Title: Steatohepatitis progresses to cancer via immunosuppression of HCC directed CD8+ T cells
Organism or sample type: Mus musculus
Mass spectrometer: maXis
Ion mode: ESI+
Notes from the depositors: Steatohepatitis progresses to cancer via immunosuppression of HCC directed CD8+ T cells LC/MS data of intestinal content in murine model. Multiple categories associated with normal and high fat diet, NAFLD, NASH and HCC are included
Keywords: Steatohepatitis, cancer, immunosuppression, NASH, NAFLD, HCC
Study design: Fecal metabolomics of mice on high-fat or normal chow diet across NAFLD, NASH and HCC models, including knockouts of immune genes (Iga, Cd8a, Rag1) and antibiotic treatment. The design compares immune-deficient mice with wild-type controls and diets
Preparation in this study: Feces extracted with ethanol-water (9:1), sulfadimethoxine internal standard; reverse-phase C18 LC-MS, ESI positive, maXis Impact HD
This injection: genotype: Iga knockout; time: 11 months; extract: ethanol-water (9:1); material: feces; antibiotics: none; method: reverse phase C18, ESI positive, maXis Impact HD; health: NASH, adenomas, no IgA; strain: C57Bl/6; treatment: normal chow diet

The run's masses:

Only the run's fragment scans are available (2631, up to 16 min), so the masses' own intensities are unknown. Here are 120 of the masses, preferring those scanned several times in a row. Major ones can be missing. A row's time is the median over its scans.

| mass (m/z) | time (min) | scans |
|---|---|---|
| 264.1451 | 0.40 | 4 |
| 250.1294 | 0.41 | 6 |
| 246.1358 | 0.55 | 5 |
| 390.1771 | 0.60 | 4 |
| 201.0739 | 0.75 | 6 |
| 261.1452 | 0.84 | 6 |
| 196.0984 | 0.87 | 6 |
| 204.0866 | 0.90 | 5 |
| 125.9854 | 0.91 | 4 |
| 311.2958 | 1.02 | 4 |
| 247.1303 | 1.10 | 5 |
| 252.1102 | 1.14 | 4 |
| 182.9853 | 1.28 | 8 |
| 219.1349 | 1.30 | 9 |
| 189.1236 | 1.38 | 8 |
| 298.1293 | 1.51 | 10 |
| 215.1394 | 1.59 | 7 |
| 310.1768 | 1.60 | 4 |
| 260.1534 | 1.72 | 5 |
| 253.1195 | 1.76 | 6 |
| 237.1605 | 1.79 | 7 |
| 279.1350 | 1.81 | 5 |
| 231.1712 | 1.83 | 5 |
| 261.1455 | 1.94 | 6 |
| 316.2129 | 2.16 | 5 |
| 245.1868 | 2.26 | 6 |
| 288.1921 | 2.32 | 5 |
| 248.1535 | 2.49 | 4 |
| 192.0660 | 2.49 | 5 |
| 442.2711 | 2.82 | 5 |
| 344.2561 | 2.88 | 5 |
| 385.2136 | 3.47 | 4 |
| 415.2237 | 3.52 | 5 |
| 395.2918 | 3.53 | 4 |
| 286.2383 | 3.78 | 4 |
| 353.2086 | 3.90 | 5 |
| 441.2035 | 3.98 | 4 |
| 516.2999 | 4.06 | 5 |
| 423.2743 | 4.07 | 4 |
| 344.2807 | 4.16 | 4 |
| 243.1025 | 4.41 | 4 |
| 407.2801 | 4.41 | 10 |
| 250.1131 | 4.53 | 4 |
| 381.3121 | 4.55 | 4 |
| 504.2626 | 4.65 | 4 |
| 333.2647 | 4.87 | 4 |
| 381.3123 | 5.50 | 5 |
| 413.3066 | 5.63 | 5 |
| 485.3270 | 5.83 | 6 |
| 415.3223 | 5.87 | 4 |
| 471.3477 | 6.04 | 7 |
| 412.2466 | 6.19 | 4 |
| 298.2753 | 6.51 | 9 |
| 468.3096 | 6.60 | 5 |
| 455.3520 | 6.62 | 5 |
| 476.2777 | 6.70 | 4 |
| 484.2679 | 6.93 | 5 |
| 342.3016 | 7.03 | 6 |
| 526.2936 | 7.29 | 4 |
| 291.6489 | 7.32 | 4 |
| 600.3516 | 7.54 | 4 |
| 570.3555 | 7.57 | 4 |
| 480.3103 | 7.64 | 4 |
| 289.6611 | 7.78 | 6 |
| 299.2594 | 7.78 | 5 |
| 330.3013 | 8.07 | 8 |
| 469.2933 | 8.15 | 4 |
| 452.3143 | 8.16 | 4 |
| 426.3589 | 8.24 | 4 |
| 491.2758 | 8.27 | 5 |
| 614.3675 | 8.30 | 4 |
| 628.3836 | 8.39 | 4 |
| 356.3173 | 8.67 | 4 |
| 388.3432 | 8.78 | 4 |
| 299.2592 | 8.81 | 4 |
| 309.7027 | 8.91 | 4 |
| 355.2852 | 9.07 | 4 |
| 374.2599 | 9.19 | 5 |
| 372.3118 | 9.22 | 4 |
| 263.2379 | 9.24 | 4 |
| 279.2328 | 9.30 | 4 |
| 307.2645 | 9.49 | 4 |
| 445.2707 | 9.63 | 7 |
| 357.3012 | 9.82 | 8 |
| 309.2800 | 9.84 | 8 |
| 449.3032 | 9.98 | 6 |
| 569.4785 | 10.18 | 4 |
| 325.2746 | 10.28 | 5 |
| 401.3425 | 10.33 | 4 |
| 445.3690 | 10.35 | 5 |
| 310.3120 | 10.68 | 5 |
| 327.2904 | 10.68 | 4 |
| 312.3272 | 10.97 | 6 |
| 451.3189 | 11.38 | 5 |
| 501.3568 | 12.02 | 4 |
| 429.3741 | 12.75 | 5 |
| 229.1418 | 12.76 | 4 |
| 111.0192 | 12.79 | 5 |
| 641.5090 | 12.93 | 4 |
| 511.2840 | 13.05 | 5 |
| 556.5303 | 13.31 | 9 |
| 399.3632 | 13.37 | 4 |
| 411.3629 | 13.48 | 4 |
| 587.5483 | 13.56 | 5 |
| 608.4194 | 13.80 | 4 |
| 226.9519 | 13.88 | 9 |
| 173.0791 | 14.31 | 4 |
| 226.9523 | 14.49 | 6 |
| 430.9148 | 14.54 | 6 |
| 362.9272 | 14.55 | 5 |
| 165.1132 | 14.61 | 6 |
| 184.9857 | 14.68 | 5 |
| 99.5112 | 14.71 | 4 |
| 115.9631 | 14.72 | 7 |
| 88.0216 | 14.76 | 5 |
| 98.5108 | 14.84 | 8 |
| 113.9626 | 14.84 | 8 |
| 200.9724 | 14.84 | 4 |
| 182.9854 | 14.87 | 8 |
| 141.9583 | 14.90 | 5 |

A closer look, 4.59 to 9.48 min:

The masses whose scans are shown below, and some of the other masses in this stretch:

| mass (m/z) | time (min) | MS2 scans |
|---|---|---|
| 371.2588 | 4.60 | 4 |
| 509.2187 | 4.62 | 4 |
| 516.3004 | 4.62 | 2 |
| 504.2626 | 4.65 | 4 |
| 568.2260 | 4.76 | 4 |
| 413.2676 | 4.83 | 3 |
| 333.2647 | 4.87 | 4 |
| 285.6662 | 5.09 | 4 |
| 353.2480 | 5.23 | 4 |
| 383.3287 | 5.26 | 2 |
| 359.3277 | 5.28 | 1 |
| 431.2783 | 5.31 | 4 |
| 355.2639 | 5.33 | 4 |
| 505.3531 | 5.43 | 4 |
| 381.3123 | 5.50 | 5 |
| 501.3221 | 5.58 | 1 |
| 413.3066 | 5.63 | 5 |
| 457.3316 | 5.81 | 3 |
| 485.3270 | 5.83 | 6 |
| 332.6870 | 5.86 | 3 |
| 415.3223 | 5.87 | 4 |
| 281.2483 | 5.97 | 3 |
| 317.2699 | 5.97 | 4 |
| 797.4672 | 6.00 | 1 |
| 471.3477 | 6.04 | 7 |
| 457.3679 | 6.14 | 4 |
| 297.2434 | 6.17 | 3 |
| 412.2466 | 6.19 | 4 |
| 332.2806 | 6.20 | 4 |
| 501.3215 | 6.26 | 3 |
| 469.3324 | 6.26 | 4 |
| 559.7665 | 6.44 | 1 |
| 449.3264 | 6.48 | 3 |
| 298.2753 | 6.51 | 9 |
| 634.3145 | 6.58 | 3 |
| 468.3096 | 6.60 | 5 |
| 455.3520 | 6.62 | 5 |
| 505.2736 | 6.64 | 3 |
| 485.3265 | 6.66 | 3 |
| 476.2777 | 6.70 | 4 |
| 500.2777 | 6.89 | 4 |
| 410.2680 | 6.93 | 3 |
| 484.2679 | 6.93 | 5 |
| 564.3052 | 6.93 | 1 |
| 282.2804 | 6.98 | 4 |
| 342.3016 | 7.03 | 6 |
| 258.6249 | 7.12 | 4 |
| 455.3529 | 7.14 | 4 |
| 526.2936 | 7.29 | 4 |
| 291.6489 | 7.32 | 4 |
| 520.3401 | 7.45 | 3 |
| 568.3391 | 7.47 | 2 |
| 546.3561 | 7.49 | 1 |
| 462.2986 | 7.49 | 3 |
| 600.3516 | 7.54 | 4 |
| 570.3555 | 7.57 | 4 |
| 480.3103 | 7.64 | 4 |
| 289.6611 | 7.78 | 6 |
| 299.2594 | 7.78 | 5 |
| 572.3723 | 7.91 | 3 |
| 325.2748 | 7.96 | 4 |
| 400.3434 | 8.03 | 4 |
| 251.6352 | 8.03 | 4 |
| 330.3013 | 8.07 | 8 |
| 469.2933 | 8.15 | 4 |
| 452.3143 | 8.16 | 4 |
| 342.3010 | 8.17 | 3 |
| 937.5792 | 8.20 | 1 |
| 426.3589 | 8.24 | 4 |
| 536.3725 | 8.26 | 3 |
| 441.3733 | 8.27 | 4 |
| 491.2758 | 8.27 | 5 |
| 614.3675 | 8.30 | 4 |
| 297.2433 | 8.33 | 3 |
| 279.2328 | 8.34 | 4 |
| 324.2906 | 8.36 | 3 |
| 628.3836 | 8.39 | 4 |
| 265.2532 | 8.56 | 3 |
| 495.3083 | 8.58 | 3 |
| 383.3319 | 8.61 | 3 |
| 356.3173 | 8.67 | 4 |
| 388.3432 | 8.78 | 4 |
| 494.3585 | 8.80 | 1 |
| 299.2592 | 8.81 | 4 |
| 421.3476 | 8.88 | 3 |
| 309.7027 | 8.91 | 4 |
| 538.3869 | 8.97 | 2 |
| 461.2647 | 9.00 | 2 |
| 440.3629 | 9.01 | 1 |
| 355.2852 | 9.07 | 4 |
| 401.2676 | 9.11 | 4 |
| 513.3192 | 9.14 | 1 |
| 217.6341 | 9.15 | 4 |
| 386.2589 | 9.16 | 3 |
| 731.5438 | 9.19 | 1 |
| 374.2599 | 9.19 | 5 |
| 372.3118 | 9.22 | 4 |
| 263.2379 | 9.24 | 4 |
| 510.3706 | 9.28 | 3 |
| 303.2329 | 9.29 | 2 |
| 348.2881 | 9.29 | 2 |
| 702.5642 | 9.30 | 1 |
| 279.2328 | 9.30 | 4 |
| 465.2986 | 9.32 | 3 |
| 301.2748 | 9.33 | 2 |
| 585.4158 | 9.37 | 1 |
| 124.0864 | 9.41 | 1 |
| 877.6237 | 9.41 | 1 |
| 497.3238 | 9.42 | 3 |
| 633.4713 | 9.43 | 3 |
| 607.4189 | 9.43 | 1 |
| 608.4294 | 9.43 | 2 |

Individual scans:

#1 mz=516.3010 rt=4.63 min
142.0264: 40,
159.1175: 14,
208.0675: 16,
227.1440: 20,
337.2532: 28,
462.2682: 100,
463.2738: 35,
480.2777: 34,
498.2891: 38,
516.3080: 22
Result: Composition C26H46NO7S+; not identified further. Class: Steroids and steroid derivatives.
Peaks:
- 142.0264: C6H6O4+•
- 337.2532: C24H33O+
- 462.2682: C26H40NO4S+ (3 H2O lost)
- 480.2777: C26H42NO5S+ (2 H2O lost)
- 498.2891: C26H44NO6S+ (H2O lost)
Chance of each structure for C26H45NO7S [M+H]+:
- taurohyocholic acid, CC(CCC(=O)NCCS(=O)(=O)O)C1CCC2C3C(O)C(O)C4CC(O)CCC4(C)C3CCC12C: 0.05
- CC(CCC(=O)NCCS(=O)(=O)O)C1CCC2C3(O)CCC4CC(O)CCC4(C)C3CC(O)C12C: 0.05
- CC(CCC(=O)NCCS(=O)(=O)O)C1CCC2C3CC(O)C4CC(O)CCC4(C)C3CC(O)C12C: 0.03
- not listed: 0.87

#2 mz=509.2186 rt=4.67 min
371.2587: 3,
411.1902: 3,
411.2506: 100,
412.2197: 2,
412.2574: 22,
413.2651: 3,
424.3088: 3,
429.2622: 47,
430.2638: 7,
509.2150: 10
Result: Likely formula C24H38O8S ([M+Na]+, ion C24H38NaO8S+).
Peaks:
- 411.2506: C24H36NaO4+ (H2O4S lost)
- 412.2574: C24H37NaO4+•
- 429.2622: C24H38NaO5+ (SO3 lost)
- 509.2150: C24H38NaO8S+ precursor
Chance of each structure for C24H38O8S [M+Na]+:
- CC(CCC(=O)O)C1CCC2C3C(O)CC4CC(OS(=O)(=O)O)CCC4(C)C3CC(=O)C12C (in silico): 0.13
- CC(CCC(=O)O)C1CCC2C3C(OS(=O)(=O)O)CC4CC(=O)CCC4(C)C3CC(O)C12C: 0.13
- CC(CCC(=O)O)C1CCC2C3C(=O)CC4CC(O)CCC4(C)C3CC(OS(=O)(=O)O)C12C (in silico): 0.03
- not listed: 0.71

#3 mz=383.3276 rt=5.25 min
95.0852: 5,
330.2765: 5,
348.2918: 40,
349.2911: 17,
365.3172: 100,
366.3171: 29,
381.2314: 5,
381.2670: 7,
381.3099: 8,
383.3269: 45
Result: Likely formula C22H42N2O3 ([M+H]+, ion C22H43N2O3+). This scan alone may not settle the call.
Peaks:
- 95.0852: C7H11+
- 330.2765: C22H36NO+ (2 H2O + NH3 lost)
- 365.3172: C22H41N2O2+ (H2O lost)
- 383.3269: C22H43N2O3+ precursor

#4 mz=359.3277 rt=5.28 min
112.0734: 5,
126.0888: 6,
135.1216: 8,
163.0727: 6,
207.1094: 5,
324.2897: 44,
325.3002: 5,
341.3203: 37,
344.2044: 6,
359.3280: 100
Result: Best ion formula, uncertain: C20H43N2O3+. This scan alone may not settle the call.

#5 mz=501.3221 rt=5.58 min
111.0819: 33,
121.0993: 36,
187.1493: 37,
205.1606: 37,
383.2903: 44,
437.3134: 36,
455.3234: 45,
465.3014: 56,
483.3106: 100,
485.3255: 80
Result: Composition C30H45O6+; not identified further. Much of the strong signal is not assigned to this ion.

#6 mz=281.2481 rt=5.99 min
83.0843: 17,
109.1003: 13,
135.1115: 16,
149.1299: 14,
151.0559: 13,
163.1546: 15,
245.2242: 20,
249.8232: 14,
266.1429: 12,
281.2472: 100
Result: Best ion formula, uncertain: C18H33O2+.

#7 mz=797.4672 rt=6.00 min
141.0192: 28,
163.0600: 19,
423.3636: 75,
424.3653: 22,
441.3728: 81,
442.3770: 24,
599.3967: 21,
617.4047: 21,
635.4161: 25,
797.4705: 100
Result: Tentatively Soyasaponin III, CC1(C)CC(O)C2(C)CCC3(C)C(=CCC4C5(C)CCC(OC6OC(C(=O)O)C(O)C(O)C6OC6OC(CO)C(O)C(O)C6O)C(C)(CO)C5CCC43C)C2C1 or a related isomer (C42H68O14, [M+H]+).

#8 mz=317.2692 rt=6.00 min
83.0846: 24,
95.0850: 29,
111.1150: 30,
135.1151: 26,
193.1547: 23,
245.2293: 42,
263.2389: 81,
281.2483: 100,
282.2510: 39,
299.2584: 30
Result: Composition C18H37O4+; not identified further. This scan alone may not settle the call.

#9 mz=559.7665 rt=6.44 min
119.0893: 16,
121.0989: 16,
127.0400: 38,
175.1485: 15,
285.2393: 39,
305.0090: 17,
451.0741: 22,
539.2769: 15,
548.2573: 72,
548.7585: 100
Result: No confident formula. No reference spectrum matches.

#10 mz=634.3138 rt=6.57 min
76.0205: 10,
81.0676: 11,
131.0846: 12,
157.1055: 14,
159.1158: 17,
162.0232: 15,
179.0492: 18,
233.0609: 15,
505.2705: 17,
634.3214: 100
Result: Neutral losses: C5H7NO3 to 505.2705. Small ions: 159.1158 C12H15+, 131.0846 C10H11+. No confident formula. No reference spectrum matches.

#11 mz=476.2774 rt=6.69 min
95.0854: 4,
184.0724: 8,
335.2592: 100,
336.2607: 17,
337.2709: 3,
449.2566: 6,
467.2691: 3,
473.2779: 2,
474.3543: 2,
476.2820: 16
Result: Composition C23H43NO7P+; not identified further. Class: Glycerophospholipids. This scan alone may not settle the call.
Peaks:
- 184.0724: C5H15NO4P+

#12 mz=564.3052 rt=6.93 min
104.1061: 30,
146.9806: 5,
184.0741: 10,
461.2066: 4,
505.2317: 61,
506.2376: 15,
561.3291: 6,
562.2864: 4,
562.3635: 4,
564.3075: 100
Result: Tentatively the lipid LPC 20:5 (C28H48NO7P, [M+Na]+).
Peaks:
- 104.1061: C5H14NO+
- 146.9806: C2H5NaO4P+
- 461.2066: C23H35NaO6P+
- 505.2317: C25H39NaO7P+ (C3H9N lost)
- 564.3075: C28H48NNaO7P+ precursor

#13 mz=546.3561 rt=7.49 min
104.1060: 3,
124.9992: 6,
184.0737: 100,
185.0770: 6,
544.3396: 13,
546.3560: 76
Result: Fragments are those of a lysophosphatidylcholine. Mass fits LPC 20:3, C28H52NO7P, as [M+H]+.
Peaks:
- 124.9992: C2H6O4P+
- 184.0737: C5H15NO4P+
- 546.3560: C28H53NO7P+ precursor

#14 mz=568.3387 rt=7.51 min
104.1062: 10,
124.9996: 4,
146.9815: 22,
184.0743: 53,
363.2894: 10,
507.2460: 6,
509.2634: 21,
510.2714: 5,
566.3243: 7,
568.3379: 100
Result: Elutes with scan 13, and together they fit one molecule, C28H52NO7P, as [M+H]+ there and [M+Na]+ here. So this ion is probably C28H52NNaO7P+.
Peaks:
- 104.1062: C5H14NO+
- 146.9815: C2H5NaO4P+
- 363.2894: C23H39O3+
- 509.2634: C25H43NaO7P+ (C3H9N lost)
- 568.3379: C28H52NNaO7P+ precursor

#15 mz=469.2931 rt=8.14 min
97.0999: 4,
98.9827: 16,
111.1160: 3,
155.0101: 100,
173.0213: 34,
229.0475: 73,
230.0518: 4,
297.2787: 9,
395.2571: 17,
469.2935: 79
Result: Lipid LPG O-16:1 (C22H45O8P, [M+H]+); chains and positions are not fixed.
Peaks:
- 155.0101: C3H8O5P+
- 173.0213: C3H10O6P+
- 229.0475: C6H14O7P+
- 297.2787: C19H37O2+
- 469.2935: C22H46O8P+ precursor

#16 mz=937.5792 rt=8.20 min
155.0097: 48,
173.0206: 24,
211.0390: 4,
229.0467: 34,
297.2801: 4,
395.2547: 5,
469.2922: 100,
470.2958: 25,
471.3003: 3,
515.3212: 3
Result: Comes out with scan 15, and together they fit one molecule, C22H45O8P, as [M+H]+ there and [2M+H]+ here. That would make the ion C44H91O16P2+.
Peaks:
- 155.0097: C3H8O5P+
- 173.0206: C3H10O6P+
- 211.0390: C13H7O3+
- 229.0467: C6H14O7P+
- 395.2547: C19H40O6P+

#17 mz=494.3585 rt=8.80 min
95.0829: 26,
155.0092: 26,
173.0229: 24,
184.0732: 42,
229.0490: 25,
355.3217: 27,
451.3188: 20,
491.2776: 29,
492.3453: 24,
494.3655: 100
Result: No confident formula. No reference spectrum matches.

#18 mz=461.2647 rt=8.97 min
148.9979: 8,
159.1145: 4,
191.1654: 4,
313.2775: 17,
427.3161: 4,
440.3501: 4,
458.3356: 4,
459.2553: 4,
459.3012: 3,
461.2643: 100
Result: Best ion formula, uncertain: C21H43NaO7P+. This ion alone may not settle the call.

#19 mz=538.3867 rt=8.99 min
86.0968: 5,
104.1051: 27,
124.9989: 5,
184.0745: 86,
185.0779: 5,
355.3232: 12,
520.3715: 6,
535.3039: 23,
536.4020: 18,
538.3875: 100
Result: Tentatively the lipid LPC 19:0 (C27H56NO7P, [M+H]+).
Peaks:
- 86.0968: C5H12N+
- 124.9989: C2H6O4P+
- 355.3232: C25H41N+•
- 538.3875: C27H57NO7P+ precursor

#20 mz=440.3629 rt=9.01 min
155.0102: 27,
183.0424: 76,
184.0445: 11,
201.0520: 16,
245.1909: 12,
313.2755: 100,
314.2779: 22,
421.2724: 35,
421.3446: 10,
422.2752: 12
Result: No confident formula. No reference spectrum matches.

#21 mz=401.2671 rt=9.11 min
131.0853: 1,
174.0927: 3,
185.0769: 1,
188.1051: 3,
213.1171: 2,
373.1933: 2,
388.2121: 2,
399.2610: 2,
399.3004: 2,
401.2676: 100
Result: Best ion formula, uncertain: C23H38NaO4+. This scan alone may not settle the call.

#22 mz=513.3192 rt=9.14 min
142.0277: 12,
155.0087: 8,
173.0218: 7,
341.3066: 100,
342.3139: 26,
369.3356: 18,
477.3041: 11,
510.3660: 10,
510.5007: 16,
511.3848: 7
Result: Best ion formula, uncertain: C24H50O9P+. This scan alone may not settle the call.

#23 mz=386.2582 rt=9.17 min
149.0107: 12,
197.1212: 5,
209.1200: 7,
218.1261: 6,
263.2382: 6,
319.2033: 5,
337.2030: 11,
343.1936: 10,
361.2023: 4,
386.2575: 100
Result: No confident formula. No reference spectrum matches.

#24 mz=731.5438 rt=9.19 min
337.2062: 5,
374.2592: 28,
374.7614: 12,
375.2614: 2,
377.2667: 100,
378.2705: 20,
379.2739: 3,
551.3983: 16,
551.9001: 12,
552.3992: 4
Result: Best ion formula, uncertain: C42H76NaO8+. This scan alone may not settle the call.

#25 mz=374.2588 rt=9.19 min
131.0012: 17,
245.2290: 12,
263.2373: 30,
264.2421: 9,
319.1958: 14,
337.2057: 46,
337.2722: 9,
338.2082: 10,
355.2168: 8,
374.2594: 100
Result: No confident formula. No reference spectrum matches.

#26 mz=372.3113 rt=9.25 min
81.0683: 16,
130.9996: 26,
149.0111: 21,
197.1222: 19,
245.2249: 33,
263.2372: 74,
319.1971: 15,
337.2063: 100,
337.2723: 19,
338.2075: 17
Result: Best ion formula, uncertain: C21H42NO4+. This scan alone may not settle the call. Much of the strong signal is not assigned to this ion.

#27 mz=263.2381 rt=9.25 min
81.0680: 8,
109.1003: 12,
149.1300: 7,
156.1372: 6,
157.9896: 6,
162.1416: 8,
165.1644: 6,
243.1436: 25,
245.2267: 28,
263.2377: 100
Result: Composition C18H31O+; not identified further.

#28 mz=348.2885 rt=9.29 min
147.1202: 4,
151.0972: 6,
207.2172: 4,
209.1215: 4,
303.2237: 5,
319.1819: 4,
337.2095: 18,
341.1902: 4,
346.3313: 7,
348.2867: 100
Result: No confident formula. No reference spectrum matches.

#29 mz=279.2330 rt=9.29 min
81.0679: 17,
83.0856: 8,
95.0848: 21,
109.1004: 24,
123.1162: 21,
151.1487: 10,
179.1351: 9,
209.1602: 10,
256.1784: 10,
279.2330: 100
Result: Composition C18H31O2+; not identified further.

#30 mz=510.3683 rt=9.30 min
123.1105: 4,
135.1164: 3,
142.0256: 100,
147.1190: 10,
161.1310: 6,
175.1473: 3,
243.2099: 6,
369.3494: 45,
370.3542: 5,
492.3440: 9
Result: Likely CC(C)CCCC(C)C1CCC2C3CC=C4CC(OP(=O)(O)OCCN)CCC4(C)C3CCC12C or a close isomer (C29H52NO4P, [M+H]+). Class: Steroids and steroid derivatives.
Peaks:
- 142.0256: C2H9NO4P+
- 243.2099: C18H27+
- 369.3494: C27H45+
Chance of each structure for C29H52NO4P [M+H]+:
- CC(C)CCCC(C)C1CCC2C3CC=C4CC(OP(=O)(O)OCCN)CCC4(C)C3CCC12C: 0.34
- not listed: 0.66

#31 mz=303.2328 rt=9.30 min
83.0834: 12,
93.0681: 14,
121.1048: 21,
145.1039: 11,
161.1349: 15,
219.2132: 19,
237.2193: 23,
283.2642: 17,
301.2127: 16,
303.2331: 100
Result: No confident formula. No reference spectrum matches.

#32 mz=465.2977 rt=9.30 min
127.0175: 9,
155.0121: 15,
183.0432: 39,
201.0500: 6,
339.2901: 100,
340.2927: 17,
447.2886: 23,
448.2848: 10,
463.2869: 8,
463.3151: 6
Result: Best ion formula, uncertain: C23H46O7P+. This scan alone may not settle the call.
Peaks:
- 339.2901: C21H39O3+
Chance of each structure for C23H45O7P [M+H]+:
- CCCCCCCCC=CCCCCCCCC(=O)OCC(O)COP(=O)(O)OCC: 0.31
- CCCCCCCCC=CCCCCCCCC(=O)OCC(O)COP(=O)(OC)OC: 0.26
- not listed: 0.43

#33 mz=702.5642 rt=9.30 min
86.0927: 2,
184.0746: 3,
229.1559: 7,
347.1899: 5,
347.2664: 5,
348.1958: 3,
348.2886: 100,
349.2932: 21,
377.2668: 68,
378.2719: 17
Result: Best ion formula, uncertain: C43H76NO6+. This scan alone may not settle the call.
Peaks:
- 348.2886: C22H38NO2+
- 377.2668: C23H37O4+

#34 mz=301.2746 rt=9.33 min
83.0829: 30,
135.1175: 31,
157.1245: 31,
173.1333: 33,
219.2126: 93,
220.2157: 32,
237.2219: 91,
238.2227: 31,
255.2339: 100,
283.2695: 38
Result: Best ion formula, uncertain: C18H37O3+. Much of the strong signal is not assigned to this ion.

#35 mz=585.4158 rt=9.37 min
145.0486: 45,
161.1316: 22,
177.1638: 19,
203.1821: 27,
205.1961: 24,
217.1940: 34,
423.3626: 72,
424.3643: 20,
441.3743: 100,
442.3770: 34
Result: Best ion formula, uncertain: C36H57O6+.
Peaks:
- 145.0486: C6H9O4+
- 161.1316: C12H17+
- 177.1638: C13H21+
- 217.1940: C16H25+
- 423.3626: C30H47O+

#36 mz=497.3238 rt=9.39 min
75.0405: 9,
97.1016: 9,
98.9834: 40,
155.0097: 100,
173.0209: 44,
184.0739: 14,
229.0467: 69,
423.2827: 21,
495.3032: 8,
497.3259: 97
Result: Small ions: 97.1016 C7H13+. No confident formula. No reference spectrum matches.

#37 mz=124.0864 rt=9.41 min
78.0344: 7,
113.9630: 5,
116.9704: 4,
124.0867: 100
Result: Best ion formula, uncertain: C6H10N3+. This scan alone may not settle the call.

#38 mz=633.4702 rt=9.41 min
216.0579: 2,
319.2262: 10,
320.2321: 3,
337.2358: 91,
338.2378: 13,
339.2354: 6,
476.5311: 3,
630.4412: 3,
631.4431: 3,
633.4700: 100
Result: Best ion formula, uncertain: C36H66NaO7+.
Peaks:
- 319.2262: C20H31O3+
- 339.2354: C16H35O7+
- 633.4700: C36H66NaO7+ precursor
Chance of each structure for C36H66O7 [M+Na]+:
- CCCCCC=CCC(O)C(O)CCCCCCCC(=O)OC(CCCCCCCC(=O)O)C(O)CC=CCCCCC (in silico): 0.06
- CCCCCC=CCC(O)C(O)CCCCCCCC(=O)OC(CC=CCCCCC)C(O)CCCCCCCC(=O)O (in silico): 0.03
- CCCCCCC(O)CC=CCCCCCCC(O)C(=O)OC(CCCCCCC=CCC(O)CCCCCC)C(=O)O (in silico): 0.03
- not listed: 0.88

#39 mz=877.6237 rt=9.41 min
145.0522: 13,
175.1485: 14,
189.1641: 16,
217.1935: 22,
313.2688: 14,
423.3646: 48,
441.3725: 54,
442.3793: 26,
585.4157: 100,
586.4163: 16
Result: No confident formula. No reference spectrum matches.

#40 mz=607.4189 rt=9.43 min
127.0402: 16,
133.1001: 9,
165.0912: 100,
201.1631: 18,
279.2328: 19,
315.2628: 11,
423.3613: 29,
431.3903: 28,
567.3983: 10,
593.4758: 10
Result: Best ion formula, uncertain: C35H59O8+. This scan alone may not settle the call.
Peaks:
- 133.1001: C10H13+
- 165.0912: C10H13O2+
- 201.1631: C15H21+
- 423.3613: C30H47O+

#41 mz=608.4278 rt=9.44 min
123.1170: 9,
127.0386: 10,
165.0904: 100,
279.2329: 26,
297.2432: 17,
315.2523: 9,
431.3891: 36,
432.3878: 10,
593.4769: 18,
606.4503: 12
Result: Best ion formula, uncertain: C35H59O8+. What was isolated is the M+1 isotope of that ion.

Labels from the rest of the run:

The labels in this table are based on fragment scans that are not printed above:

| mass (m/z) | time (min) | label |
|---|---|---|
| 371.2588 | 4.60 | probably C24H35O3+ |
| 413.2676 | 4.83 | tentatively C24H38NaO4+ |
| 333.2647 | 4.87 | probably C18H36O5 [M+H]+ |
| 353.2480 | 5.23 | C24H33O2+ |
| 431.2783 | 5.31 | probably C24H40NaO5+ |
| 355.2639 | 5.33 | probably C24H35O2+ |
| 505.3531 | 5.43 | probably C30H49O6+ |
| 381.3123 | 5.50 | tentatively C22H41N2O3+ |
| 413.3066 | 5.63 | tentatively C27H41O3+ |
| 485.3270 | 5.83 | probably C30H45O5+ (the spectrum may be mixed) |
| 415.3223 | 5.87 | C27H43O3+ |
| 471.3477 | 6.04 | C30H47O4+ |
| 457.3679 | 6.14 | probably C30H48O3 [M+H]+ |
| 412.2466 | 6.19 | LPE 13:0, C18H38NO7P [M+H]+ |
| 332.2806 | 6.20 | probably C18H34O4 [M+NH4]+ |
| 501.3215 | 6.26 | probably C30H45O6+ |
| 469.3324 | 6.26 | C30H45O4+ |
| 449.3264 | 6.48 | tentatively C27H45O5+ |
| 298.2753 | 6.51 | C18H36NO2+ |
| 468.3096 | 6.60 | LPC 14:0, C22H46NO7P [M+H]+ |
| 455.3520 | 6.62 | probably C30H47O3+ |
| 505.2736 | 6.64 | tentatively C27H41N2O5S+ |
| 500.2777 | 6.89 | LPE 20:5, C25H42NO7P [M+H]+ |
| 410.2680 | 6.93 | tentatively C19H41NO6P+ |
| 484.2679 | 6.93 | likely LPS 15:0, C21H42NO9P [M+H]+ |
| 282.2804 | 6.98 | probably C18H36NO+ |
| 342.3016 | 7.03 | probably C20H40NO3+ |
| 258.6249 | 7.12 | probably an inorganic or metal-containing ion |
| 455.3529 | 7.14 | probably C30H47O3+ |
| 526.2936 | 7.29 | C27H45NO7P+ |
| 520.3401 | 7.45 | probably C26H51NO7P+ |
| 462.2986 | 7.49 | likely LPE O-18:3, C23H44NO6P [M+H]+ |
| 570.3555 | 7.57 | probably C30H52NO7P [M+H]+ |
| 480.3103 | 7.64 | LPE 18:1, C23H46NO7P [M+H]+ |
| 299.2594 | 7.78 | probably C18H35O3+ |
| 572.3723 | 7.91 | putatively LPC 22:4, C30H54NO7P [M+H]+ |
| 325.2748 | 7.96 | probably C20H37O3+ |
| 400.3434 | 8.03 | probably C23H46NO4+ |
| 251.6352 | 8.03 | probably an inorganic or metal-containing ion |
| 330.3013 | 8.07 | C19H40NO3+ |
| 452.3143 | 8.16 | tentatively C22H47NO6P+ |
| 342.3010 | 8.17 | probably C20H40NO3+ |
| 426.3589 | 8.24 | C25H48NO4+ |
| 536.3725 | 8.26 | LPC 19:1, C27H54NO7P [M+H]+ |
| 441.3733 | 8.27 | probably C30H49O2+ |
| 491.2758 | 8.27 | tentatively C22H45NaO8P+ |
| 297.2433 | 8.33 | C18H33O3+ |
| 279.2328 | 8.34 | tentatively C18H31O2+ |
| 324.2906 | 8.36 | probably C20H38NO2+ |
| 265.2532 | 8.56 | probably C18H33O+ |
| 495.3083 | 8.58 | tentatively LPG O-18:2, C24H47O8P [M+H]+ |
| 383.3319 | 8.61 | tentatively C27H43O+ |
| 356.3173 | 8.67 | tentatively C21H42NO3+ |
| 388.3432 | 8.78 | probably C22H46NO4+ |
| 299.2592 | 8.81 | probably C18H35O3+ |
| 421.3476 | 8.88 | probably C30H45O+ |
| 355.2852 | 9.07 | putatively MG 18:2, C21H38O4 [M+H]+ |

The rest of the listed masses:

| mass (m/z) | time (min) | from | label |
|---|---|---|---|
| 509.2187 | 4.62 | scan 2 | probably C24H38O8S [M+Na]+ |
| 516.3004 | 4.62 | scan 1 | C26H46NO7S+ |
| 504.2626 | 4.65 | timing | probably [M+NH4]+ of the molecule that gives 509.2187 (C24H38O8S) |
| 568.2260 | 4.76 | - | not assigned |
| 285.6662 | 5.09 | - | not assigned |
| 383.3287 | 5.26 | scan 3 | probably C22H42N2O3 [M+H]+ |
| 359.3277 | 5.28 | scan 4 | tentatively C20H43N2O3+ |
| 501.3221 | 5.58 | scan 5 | probably C30H45O6+ (the spectrum may be mixed) |
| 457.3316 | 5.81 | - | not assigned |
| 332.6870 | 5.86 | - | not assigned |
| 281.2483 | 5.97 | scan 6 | tentatively C18H33O2+ |
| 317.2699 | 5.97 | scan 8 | probably C18H37O4+ |
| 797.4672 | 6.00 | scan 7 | tentatively Soyasaponin III or an isomer, C42H68O14 [M+H]+ |
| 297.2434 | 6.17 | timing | probably [M+H-H2O]+ of the molecule that gives 332.2806 (C18H34O4) |
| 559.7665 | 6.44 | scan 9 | not assigned |
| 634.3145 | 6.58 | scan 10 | not assigned |
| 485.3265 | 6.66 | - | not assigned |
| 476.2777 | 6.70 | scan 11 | probably C23H43NO7P+ |
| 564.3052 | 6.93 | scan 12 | tentatively LPC 20:5, C28H48NO7P [M+Na]+ |
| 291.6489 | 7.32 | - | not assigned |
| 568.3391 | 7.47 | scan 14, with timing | probably [M+Na]+ of the molecule that gives 546.3561 (LPC 20:3) |
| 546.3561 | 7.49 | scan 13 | LPC 20:3, C28H52NO7P [M+H]+ |
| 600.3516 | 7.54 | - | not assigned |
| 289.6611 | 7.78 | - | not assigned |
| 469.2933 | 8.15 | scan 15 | LPG O-16:1, C22H45O8P [M+H]+ |
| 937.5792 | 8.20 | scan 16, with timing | probably [2M+H]+ of the molecule that gives 469.2933 (LPG O-16:1) |
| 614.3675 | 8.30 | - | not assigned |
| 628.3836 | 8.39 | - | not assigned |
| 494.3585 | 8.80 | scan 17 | not assigned |
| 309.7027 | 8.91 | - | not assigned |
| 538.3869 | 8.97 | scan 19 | tentatively LPC 19:0, C27H56NO7P [M+H]+ |
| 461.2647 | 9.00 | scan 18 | tentatively C21H43NaO7P+ |
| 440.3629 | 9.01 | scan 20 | not assigned |
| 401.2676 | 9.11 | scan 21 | tentatively C23H38NaO4+ |
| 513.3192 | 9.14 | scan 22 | tentatively C24H50O9P+ |
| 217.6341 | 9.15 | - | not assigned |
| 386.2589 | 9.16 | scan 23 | not assigned |
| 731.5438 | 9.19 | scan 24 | tentatively C42H76NaO8+ |
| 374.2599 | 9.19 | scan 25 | not assigned |
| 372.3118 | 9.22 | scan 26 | tentatively C21H42NO4+ (the spectrum may be mixed) |
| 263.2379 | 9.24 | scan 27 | probably C18H31O+ |
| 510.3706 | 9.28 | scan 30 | likely CC(C)CCCC(C)C1CCC2C3CC=C4CC(OP(=O)(O)OCCN)CCC4(C)C3CCC12C or an isomer, C29H52NO4P [M+H]+ |
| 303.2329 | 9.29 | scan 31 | not assigned |
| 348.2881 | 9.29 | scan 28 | not assigned |
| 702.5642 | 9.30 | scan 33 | tentatively C43H76NO6+ |
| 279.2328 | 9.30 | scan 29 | probably C18H31O2+ |
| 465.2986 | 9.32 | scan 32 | tentatively C23H46O7P+ |
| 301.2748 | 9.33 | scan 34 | tentatively C18H37O3+ (the spectrum may be mixed) |
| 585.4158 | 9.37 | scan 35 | tentatively C36H57O6+ |
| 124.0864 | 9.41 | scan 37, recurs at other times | tentatively C6H10N3+ (perhaps background, or a peak's tail) |
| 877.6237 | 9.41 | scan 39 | not assigned |
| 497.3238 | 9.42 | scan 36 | not assigned |
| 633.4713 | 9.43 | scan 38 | tentatively C36H66NaO7+ |
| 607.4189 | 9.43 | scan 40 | tentatively C35H59O8+ |
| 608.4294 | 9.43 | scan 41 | perhaps an isotope peak of C35H59O8+ |

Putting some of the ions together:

- At 4.62 min, 2 masses probably come from one molecule, C24H38O8S: 509.2187 [M+Na]+ and 504.2626 [M+NH4]+.
- At 6.20 min, 2 masses probably come from one molecule, C18H34O4: 332.2806 [M+NH4]+ and 297.2434 [M+H-H2O]+.
- At 7.49 min, 2 masses probably come from one molecule, LPC 20:3 (C28H52NO7P): 546.3561 [M+H]+ and 568.3391 [M+Na]+.
- At 8.15 min, 2 masses probably come from one molecule, LPG O-16:1 (C22H45O8P): 469.2933 [M+H]+ and 937.5792 [2M+H]+.